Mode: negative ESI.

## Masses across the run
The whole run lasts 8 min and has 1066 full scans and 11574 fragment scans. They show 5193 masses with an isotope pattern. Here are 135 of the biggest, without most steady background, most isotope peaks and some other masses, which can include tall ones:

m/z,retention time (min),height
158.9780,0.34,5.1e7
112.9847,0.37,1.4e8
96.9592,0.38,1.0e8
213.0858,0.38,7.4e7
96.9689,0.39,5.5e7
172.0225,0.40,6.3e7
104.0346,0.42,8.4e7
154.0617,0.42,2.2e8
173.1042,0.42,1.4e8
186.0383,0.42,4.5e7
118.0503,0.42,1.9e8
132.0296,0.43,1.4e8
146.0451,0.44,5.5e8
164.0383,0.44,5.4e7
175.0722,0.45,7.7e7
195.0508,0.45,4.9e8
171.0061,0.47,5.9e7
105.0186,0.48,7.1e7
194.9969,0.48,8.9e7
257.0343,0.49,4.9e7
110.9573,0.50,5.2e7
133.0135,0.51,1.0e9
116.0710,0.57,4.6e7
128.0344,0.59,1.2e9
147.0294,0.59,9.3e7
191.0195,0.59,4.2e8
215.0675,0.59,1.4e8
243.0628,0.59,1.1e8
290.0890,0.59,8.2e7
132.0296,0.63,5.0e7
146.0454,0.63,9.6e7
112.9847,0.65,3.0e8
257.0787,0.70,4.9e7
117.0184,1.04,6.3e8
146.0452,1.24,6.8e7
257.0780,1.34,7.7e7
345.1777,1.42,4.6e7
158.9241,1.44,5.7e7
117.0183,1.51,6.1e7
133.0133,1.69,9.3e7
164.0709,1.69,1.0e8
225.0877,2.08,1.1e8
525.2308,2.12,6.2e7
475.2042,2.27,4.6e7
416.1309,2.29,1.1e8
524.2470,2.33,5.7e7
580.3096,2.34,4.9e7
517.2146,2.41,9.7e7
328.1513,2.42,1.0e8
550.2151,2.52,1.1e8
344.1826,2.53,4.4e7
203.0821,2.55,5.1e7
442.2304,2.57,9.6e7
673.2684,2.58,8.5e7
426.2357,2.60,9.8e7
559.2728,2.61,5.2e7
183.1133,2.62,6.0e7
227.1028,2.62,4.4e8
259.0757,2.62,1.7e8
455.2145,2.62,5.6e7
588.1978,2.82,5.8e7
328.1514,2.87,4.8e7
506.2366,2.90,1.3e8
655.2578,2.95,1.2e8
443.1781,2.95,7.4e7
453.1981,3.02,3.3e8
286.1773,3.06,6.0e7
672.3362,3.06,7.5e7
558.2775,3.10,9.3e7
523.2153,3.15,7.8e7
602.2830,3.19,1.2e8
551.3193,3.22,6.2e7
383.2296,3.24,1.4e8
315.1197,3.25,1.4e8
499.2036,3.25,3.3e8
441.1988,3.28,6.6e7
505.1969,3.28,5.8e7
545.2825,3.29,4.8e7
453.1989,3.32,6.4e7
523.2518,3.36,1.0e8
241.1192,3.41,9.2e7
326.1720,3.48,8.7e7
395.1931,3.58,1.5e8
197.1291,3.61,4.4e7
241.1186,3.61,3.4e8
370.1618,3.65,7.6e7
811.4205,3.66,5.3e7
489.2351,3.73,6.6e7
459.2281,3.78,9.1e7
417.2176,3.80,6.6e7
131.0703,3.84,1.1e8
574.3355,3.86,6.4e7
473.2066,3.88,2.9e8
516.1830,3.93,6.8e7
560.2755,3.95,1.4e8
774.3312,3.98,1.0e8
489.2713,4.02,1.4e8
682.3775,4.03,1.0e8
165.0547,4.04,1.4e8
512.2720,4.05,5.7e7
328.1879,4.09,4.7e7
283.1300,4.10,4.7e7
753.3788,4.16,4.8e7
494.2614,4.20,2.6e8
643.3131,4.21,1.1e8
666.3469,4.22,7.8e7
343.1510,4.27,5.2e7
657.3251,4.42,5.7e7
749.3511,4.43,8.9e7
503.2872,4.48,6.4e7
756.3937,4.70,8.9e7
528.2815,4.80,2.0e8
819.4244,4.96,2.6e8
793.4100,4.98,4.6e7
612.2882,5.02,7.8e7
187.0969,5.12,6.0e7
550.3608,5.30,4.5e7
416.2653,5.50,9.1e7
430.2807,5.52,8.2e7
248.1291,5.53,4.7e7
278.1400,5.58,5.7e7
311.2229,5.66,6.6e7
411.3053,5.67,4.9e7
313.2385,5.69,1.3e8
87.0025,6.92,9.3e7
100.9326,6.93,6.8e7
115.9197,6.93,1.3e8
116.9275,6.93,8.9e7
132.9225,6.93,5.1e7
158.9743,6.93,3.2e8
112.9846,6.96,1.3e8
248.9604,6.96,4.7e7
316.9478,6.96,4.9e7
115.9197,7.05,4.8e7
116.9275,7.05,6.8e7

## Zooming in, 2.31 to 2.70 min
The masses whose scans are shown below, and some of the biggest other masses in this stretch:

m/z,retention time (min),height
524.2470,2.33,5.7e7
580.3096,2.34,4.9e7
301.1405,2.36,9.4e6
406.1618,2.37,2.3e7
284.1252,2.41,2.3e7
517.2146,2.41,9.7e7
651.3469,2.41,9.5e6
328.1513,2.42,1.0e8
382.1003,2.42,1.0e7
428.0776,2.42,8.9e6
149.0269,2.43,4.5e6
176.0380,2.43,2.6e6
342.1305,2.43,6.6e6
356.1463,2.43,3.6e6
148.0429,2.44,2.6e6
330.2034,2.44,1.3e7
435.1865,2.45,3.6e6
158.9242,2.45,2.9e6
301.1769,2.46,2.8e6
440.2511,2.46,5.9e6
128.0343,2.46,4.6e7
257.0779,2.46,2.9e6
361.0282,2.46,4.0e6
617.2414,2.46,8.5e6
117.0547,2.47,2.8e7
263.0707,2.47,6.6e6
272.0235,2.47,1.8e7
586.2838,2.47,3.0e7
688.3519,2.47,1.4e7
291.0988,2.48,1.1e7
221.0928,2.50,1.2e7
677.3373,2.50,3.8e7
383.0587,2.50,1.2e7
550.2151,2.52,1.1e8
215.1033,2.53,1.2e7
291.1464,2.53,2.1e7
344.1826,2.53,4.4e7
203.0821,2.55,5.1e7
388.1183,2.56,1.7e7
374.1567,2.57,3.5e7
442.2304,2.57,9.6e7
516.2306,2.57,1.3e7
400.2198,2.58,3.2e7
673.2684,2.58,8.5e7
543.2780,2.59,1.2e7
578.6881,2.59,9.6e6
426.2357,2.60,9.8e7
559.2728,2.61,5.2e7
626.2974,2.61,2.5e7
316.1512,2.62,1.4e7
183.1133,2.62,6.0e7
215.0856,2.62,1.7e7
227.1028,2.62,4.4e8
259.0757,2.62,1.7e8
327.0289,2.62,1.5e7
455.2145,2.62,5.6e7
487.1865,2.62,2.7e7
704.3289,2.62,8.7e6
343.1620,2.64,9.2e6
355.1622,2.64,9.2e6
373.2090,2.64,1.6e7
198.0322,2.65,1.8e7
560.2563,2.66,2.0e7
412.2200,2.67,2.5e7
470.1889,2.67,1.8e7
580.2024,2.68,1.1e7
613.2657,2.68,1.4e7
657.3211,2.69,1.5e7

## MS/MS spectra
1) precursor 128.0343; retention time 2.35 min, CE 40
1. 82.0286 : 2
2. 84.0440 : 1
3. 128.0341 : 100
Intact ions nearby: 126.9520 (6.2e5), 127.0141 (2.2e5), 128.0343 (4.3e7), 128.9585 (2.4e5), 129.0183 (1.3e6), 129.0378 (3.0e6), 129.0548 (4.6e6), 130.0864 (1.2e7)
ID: Ion formula C5H6NO3-; adduct and structure open. Class: Carboxylic acids and derivatives.

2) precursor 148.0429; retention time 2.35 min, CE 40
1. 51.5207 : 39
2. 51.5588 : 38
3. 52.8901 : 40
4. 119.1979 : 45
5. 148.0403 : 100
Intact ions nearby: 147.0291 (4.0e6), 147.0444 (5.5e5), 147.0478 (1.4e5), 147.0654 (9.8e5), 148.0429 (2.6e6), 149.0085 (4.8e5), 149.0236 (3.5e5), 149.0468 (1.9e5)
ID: Ion formula C5H8NO4-; adduct and structure open. What was isolated is the M+2 isotope of that ion.

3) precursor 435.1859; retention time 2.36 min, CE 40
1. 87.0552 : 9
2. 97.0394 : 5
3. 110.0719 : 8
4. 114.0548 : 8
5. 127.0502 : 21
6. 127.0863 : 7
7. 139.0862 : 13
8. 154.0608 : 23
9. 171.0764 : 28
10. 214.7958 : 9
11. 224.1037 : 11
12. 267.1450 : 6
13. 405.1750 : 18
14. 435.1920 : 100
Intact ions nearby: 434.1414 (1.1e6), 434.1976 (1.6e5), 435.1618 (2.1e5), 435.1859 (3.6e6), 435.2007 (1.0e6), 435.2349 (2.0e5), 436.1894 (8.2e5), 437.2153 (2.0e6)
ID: Neutral losses: CH2O to 405.1750. Fragments with one fitting formula: 114.0548 C5H8NO2-, 87.0552 C3H7N2O-. Formula: undetermined. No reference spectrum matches.

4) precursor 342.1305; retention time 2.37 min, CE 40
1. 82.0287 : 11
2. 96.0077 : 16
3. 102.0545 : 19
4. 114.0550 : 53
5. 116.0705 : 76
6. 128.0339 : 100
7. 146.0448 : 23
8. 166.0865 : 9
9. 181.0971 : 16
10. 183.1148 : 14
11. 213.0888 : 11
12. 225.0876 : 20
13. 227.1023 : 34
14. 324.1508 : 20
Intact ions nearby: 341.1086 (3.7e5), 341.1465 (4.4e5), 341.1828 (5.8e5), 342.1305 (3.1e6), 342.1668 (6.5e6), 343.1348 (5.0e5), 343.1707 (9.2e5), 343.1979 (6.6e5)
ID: Fragments with one fitting formula: 128.0339 C5H6NO3-, 116.0705 C5H10NO2-, 114.0550 C5H8NO2-, 102.0545 C4H8NO2-. Tentative formulas, best first: C14H20N3O7-, score 0.54; C12H25NO8P-, score 0.26. If right, neutral C14H21N3O7, [M-H]-. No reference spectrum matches. The spectrum may be mixed.

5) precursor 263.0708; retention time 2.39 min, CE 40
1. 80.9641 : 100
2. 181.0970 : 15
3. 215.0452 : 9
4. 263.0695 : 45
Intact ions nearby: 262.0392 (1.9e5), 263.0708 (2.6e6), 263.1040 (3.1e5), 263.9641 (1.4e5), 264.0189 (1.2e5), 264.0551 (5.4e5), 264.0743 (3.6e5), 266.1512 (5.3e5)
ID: Likely formula C9H16N2O5S ([M-H]-, ion C9H15N2O5S-).

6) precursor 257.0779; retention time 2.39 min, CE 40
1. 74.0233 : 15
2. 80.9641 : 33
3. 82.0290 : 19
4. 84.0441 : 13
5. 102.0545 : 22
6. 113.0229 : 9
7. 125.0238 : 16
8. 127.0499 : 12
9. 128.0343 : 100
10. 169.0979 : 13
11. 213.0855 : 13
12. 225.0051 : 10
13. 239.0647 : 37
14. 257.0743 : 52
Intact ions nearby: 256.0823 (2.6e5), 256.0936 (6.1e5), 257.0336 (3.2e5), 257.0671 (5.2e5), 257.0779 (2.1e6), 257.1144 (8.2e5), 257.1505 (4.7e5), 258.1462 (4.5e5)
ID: Ion formula C10H13N2O6-; adduct and structure open. Class: Carboxylic acids and derivatives.

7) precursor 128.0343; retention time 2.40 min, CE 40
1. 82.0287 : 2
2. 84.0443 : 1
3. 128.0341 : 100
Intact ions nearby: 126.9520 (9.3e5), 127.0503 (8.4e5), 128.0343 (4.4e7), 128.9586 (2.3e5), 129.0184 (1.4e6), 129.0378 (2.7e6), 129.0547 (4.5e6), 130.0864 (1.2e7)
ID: Neutral losses: CO2 to 84.0443, CH2O2 to 82.0287. Ion formula C5H6NO3-; adduct and structure open.

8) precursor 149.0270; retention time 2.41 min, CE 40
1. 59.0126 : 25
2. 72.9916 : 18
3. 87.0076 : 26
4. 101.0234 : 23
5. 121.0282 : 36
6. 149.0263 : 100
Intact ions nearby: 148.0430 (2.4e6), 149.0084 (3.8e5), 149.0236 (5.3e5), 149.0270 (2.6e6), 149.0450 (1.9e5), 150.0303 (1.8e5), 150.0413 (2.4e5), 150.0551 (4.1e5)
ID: Neutral losses: CH4S to 101.0234. Likely formula C5H10O3S ([M-H]-, ion C5H9O3S-).
Candidates for C5H10O3S [M-H]-, with the chance of each:
- 2-hydroxy-4-(methylthio)butanoate, CSCCC(O)C(=O)O (34%)
- something else (66%)

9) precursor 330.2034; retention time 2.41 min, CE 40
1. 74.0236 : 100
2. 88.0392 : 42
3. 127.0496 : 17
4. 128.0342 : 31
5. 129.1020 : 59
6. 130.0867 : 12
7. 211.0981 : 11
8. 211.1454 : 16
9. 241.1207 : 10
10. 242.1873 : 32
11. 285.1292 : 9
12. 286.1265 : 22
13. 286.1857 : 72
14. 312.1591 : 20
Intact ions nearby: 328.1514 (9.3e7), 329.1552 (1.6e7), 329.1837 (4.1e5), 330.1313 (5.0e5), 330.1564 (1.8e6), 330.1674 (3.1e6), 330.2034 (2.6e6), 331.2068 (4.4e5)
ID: Fragments with one fitting formula: 128.0342 C5H6NO3-, 88.0392 C3H6NO2-, 74.0236 C2H4NO2-. Often a marker: 74.0236 (glycinate); isomers are possible. Tentative formulas, best first: C15H28N3O5-, score 0.48. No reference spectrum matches. The spectrum may be mixed.

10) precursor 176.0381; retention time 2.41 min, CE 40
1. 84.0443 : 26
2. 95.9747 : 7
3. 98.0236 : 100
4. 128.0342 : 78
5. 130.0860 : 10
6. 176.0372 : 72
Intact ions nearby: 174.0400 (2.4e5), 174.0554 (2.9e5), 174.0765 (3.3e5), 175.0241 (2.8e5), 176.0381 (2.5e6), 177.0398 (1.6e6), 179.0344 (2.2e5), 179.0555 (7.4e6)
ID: Neutral losses: CH4S to 128.0342. Fragments with one fitting formula: 128.0342 C5H6NO3-, 98.0236 C4H4NO2-. Formula: undetermined. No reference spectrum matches.

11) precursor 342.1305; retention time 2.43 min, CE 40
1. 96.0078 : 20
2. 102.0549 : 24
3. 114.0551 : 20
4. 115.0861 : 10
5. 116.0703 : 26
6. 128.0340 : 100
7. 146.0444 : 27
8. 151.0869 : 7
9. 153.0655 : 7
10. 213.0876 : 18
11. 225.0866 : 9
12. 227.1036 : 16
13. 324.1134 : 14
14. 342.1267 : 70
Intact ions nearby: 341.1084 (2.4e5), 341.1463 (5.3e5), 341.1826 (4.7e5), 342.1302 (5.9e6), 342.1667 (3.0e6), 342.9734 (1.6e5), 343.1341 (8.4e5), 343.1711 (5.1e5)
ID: Neutral losses: C5H7NO3 to 213.0876. Fragments with one fitting formula: 128.0340 C5H6NO3-, 116.0703 C5H10NO2-, 115.0861 C5H11N2O-, 114.0551 C5H8NO2-, 102.0549 C4H8NO2-. Tentative formulas, best first: C14H20N3O7-, score 0.48. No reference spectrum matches.

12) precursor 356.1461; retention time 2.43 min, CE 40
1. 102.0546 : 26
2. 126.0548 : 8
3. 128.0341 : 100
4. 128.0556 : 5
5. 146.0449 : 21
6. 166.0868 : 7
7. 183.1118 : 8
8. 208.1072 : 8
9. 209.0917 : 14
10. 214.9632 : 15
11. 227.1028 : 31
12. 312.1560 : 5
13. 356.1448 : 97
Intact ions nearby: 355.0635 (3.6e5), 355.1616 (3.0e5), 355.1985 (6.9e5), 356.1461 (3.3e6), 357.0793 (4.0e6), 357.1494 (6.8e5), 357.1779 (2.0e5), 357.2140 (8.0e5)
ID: Ion formula C15H22N3O7-; adduct and structure open. Class: Polypeptides.

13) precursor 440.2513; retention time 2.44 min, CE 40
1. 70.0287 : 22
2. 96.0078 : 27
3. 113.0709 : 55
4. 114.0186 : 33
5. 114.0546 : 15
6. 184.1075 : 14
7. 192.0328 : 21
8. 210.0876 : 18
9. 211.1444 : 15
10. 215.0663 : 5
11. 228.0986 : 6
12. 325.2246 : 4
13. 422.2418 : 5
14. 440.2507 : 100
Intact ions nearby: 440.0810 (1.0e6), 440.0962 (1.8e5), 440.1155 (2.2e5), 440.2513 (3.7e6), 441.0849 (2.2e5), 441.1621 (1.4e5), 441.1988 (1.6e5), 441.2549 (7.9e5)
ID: Likely formula C20H35N5O6 ([M-H]-, ion C20H34N5O6-).

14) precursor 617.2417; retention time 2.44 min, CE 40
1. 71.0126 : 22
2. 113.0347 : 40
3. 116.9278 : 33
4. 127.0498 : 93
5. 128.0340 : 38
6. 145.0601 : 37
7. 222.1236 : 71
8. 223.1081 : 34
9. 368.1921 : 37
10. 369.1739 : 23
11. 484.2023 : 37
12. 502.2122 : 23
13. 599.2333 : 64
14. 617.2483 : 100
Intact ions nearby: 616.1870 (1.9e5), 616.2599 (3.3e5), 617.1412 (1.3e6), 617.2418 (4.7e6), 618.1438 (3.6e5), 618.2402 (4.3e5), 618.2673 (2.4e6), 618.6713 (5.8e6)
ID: Fragments with one fitting formula: 145.0601 C5H9N2O3-, 128.0340 C5H6NO3-, 71.0126 C3H3O2-. Formula: undetermined. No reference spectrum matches.

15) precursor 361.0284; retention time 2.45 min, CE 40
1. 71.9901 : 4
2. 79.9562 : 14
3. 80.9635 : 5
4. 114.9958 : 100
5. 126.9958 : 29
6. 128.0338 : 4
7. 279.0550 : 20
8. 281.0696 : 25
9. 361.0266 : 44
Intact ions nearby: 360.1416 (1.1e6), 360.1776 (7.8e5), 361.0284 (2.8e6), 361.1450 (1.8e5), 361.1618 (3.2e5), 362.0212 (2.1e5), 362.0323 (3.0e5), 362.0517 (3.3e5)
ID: Neutral losses: SO3 to 281.0696. Tentative formulas, best first: C11H13N4O6S2-, score 0.69. If right, neutral C11H14N4O6S2, [M-H]-. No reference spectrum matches.

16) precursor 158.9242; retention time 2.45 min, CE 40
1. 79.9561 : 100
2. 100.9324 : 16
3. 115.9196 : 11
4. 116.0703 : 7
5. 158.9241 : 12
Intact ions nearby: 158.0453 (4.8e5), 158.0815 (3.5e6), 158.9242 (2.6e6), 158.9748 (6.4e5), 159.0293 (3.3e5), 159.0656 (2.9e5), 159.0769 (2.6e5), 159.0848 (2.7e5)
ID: Likely inorganic or metal-containing ion.

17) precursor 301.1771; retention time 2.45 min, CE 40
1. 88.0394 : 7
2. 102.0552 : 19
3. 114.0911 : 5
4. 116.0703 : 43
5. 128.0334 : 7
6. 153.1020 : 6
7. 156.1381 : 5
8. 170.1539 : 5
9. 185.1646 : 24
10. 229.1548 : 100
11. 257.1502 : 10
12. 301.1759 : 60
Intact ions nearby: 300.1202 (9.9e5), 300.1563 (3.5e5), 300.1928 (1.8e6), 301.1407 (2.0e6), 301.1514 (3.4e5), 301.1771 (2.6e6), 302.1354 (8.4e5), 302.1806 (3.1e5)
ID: Ion formula probably C14H25N2O5-. The spectrum may be mixed.

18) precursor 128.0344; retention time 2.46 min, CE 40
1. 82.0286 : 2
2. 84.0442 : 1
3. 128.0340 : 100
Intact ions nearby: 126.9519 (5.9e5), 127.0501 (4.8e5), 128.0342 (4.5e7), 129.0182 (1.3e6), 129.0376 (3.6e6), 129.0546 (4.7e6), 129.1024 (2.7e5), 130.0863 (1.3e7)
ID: Ion formula C5H6NO3-; adduct and structure open. Class: Carboxylic acids and derivatives.

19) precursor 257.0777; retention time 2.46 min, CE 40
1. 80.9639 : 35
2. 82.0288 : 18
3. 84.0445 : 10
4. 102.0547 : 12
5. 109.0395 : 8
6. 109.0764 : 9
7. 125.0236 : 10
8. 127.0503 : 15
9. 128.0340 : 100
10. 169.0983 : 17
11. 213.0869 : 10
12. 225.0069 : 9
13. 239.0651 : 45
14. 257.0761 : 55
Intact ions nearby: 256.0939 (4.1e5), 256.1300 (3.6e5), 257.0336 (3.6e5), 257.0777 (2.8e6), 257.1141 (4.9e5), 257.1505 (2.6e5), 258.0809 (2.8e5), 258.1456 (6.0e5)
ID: Ion formula C10H13N2O6-; adduct and structure open. Class: Carboxylic acids and derivatives.

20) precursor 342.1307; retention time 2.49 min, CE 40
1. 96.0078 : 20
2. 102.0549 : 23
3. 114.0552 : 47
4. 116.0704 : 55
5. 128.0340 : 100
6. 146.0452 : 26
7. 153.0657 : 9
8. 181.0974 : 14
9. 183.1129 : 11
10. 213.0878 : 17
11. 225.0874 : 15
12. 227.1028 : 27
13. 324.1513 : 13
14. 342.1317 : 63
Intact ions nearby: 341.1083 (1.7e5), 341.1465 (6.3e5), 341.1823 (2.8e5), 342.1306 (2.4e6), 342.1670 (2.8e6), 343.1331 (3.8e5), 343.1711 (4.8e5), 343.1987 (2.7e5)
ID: Fragments with one fitting formula: 128.0340 C5H6NO3-, 116.0704 C5H10NO2-, 114.0552 C5H8NO2-, 102.0549 C4H8NO2-. Tentative formulas, best first: C14H20N3O7-, score 0.59. If right, neutral C14H21N3O7, [M-H]-. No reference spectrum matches. The spectrum may be mixed.

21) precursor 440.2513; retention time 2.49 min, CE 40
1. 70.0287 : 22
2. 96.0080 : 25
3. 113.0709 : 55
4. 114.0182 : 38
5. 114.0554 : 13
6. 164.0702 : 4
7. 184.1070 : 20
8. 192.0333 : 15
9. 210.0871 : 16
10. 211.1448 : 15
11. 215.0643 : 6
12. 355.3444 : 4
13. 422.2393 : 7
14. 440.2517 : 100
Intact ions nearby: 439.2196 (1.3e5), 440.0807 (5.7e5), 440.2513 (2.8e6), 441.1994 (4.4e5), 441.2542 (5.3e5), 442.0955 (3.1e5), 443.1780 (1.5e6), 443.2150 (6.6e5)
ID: Likely formula C20H35N5O6 ([M-H]-, ion C20H34N5O6-).

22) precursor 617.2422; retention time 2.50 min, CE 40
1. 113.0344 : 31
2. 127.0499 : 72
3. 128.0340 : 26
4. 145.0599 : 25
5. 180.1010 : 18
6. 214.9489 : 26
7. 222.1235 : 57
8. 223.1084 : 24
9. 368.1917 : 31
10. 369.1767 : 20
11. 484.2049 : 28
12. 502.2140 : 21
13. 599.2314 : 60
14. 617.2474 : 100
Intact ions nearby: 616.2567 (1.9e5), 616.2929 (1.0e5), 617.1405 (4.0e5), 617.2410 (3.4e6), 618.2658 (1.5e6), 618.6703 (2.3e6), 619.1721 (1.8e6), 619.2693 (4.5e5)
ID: Fragments with one fitting formula: 145.0599 C5H9N2O3-, 128.0340 C5H6NO3-. Formula: undetermined. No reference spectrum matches.

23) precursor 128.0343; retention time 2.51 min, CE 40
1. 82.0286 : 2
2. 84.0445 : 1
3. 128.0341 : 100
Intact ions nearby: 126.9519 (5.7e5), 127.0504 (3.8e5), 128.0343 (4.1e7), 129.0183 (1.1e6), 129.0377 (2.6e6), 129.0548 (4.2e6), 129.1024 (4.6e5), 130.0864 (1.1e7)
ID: Ion formula C5H6NO3-; adduct and structure open.

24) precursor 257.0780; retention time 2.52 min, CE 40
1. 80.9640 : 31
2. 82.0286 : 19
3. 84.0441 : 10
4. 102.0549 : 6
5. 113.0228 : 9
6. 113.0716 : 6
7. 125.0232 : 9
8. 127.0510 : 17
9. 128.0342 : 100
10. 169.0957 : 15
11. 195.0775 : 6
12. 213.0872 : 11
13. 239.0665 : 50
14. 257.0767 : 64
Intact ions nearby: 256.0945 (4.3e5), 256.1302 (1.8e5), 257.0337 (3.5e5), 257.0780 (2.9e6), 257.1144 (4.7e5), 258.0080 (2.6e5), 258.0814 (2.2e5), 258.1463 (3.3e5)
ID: Ion formula C10H13N2O6-; adduct and structure open.

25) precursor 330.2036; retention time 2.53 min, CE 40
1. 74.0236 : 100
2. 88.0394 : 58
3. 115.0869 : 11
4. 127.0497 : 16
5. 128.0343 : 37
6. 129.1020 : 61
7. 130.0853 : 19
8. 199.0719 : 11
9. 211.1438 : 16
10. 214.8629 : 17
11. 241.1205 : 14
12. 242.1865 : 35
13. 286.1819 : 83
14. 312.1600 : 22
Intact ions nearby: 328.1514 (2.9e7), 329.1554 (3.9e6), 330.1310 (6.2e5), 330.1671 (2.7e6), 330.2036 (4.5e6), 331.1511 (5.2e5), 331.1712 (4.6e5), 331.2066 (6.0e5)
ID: Fragments with one fitting formula: 128.0343 C5H6NO3-, 115.0869 C5H11N2O-, 88.0394 C3H6NO2-, 74.0236 C2H4NO2-. Often a marker: 74.0236 (glycinate); isomers are possible. Formula: undetermined. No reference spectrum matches.

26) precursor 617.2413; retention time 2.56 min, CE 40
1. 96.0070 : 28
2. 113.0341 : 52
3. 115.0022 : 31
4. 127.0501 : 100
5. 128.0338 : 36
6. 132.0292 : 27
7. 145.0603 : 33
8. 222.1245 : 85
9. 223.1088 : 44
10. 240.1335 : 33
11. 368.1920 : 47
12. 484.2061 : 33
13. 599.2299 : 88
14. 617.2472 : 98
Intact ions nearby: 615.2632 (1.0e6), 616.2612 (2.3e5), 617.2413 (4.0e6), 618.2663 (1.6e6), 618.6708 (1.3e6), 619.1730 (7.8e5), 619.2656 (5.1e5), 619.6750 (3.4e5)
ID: Neutral losses: H2O to 599.2299. Fragments with one fitting formula: 115.0022 C4H3O4-, 113.0341 C4H5N2O2-. Formula: undetermined. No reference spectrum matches.

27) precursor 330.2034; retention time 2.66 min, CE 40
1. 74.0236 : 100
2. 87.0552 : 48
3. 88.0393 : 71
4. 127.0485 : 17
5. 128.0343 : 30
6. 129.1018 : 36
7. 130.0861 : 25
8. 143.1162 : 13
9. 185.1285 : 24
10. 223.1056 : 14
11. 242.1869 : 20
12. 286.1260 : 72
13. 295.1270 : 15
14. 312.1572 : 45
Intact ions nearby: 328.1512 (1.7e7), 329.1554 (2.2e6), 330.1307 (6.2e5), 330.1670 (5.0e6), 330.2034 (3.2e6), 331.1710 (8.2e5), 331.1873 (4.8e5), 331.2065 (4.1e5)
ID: Likely formula C15H29N3O5 ([M-H]-, ion C15H28N3O5-).

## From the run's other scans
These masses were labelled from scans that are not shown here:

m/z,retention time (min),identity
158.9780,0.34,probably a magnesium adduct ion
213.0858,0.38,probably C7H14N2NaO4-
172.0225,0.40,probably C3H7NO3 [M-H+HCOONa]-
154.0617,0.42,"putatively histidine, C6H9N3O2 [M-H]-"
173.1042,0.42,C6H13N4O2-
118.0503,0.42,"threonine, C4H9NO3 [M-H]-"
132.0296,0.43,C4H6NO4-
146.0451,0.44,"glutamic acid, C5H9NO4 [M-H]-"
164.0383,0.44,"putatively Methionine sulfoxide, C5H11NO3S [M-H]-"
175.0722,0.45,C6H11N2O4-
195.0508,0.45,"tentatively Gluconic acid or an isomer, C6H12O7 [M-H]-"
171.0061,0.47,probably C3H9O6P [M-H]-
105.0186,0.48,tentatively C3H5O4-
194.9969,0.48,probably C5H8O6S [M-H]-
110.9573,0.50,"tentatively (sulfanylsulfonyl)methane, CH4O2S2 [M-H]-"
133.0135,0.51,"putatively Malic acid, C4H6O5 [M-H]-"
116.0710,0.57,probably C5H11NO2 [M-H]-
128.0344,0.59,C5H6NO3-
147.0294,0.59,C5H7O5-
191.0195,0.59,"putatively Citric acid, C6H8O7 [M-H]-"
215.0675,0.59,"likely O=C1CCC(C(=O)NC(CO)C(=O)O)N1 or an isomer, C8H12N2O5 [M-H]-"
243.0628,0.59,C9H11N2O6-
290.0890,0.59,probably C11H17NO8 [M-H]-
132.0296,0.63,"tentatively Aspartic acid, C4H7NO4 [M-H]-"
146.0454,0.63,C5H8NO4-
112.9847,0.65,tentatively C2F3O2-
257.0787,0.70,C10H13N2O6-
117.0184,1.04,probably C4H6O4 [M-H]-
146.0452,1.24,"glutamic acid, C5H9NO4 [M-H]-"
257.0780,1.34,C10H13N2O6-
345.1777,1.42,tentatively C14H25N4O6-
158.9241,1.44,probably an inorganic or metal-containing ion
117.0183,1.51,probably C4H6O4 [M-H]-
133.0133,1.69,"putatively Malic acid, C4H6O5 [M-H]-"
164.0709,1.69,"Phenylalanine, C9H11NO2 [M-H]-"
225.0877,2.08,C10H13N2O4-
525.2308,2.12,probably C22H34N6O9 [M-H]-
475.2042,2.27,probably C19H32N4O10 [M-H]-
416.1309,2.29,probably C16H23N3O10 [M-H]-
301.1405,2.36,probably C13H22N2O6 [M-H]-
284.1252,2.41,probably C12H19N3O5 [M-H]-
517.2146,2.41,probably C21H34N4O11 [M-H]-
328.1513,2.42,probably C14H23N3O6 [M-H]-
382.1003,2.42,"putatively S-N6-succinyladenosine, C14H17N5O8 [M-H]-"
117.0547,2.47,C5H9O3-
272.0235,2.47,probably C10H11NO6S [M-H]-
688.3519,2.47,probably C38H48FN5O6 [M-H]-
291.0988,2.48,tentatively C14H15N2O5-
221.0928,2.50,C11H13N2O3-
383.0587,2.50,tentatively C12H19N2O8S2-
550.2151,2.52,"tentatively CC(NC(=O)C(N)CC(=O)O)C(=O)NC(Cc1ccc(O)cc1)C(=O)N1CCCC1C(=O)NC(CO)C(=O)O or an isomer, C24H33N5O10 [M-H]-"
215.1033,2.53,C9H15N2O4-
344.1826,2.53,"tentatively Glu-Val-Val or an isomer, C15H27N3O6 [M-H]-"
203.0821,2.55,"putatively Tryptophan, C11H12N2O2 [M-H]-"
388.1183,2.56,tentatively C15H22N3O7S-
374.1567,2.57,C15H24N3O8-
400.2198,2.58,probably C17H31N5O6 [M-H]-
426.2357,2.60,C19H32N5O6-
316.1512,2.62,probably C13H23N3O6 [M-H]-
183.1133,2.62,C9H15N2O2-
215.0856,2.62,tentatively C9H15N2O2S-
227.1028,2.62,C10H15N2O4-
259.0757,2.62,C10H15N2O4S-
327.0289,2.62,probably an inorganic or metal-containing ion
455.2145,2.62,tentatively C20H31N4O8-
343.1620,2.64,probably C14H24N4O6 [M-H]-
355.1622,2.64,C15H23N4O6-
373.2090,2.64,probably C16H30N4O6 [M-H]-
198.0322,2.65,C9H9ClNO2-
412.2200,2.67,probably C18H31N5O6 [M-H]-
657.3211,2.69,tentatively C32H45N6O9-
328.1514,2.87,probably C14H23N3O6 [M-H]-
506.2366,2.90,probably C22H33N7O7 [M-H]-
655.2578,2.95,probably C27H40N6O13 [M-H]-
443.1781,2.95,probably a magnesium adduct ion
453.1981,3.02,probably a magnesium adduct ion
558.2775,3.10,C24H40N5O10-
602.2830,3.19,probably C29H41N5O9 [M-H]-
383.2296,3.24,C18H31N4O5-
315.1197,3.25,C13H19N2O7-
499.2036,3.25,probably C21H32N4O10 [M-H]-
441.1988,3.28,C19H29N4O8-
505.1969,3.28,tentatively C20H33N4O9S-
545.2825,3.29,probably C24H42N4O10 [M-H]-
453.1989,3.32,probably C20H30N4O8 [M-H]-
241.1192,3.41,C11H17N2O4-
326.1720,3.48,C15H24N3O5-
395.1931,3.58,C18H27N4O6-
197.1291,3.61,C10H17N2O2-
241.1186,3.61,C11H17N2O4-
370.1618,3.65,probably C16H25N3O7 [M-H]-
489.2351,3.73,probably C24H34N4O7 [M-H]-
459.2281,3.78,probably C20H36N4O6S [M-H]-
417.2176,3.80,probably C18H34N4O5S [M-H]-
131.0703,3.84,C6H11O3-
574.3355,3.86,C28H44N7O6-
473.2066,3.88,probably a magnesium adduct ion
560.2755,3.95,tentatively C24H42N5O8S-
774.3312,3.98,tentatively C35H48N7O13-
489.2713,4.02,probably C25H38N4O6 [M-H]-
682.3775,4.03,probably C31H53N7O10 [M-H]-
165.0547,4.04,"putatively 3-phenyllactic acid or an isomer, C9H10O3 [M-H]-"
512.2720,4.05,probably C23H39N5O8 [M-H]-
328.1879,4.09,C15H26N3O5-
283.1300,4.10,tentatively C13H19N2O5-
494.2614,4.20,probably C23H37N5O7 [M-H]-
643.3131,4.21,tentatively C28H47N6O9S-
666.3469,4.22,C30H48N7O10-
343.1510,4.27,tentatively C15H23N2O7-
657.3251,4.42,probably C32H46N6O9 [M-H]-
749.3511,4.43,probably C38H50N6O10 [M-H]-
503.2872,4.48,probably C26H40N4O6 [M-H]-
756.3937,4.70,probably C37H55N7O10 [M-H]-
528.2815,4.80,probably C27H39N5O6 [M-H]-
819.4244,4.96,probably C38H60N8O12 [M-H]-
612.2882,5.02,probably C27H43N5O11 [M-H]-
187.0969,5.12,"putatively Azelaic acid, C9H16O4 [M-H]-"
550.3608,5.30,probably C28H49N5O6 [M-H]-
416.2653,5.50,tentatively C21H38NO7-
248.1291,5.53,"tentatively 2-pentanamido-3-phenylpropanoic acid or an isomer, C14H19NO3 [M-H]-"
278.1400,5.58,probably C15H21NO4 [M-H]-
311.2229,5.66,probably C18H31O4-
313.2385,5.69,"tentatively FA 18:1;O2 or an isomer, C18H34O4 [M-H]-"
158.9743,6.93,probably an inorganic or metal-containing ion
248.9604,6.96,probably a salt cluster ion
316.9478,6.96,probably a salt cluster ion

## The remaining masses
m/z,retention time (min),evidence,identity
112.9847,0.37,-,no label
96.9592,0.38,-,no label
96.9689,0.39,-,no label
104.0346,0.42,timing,probably [M-H]- of the molecule that gives 172.0225 (C3H7NO3)
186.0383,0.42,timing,probably [M-H+HCOONa]- of the molecule that gives 118.0503 (threonine)
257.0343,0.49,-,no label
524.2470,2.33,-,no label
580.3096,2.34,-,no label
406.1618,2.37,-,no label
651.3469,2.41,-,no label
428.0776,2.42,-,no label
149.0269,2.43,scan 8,probably C5H10O3S [M-H]-
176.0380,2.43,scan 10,no label
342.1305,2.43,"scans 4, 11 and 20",no label
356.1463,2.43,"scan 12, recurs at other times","C15H22N3O7- (perhaps background, or a peak's tail)"
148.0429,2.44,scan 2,perhaps an isotope peak of C5H8NO4-
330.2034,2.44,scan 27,probably C15H29N3O5 [M-H]-
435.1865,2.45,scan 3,no label
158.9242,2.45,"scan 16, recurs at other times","probably an inorganic or metal-containing ion (perhaps background, or a peak's tail)"
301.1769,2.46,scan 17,tentatively C14H25N2O5- (the spectrum may be mixed)
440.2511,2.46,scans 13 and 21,probably C20H35N5O6 [M-H]-
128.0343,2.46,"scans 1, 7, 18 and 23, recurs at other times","C5H6NO3- (perhaps background, or a peak's tail)"
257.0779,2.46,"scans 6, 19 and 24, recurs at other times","C10H13N2O6- (perhaps background, or a peak's tail)"
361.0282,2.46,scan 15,no label
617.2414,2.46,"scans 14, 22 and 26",no label
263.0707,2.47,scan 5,probably C9H16N2O5S [M-H]-
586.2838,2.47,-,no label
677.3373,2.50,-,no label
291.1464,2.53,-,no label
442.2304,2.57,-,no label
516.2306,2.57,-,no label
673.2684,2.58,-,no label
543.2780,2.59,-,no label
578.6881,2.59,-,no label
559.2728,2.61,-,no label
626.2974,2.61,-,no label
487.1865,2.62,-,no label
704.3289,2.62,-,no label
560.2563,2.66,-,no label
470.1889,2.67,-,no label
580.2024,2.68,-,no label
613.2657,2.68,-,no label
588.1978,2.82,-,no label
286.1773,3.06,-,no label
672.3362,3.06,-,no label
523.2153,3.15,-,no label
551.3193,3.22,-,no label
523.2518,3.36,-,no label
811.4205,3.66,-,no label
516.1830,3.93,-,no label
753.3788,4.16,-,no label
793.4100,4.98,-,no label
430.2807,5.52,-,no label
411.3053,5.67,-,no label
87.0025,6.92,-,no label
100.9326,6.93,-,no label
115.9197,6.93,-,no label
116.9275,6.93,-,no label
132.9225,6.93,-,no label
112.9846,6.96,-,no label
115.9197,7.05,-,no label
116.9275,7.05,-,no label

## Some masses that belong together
- At 0.40 min, 2 masses probably come from one molecule, C3H7NO3: 172.0225 [M-H+HCOONa]- and 104.0346 [M-H]-.
- At 0.42 min, 2 masses probably come from one molecule, threonine (C4H9NO3): 118.0503 [M-H]- and 186.0383 [M-H+HCOONa]-.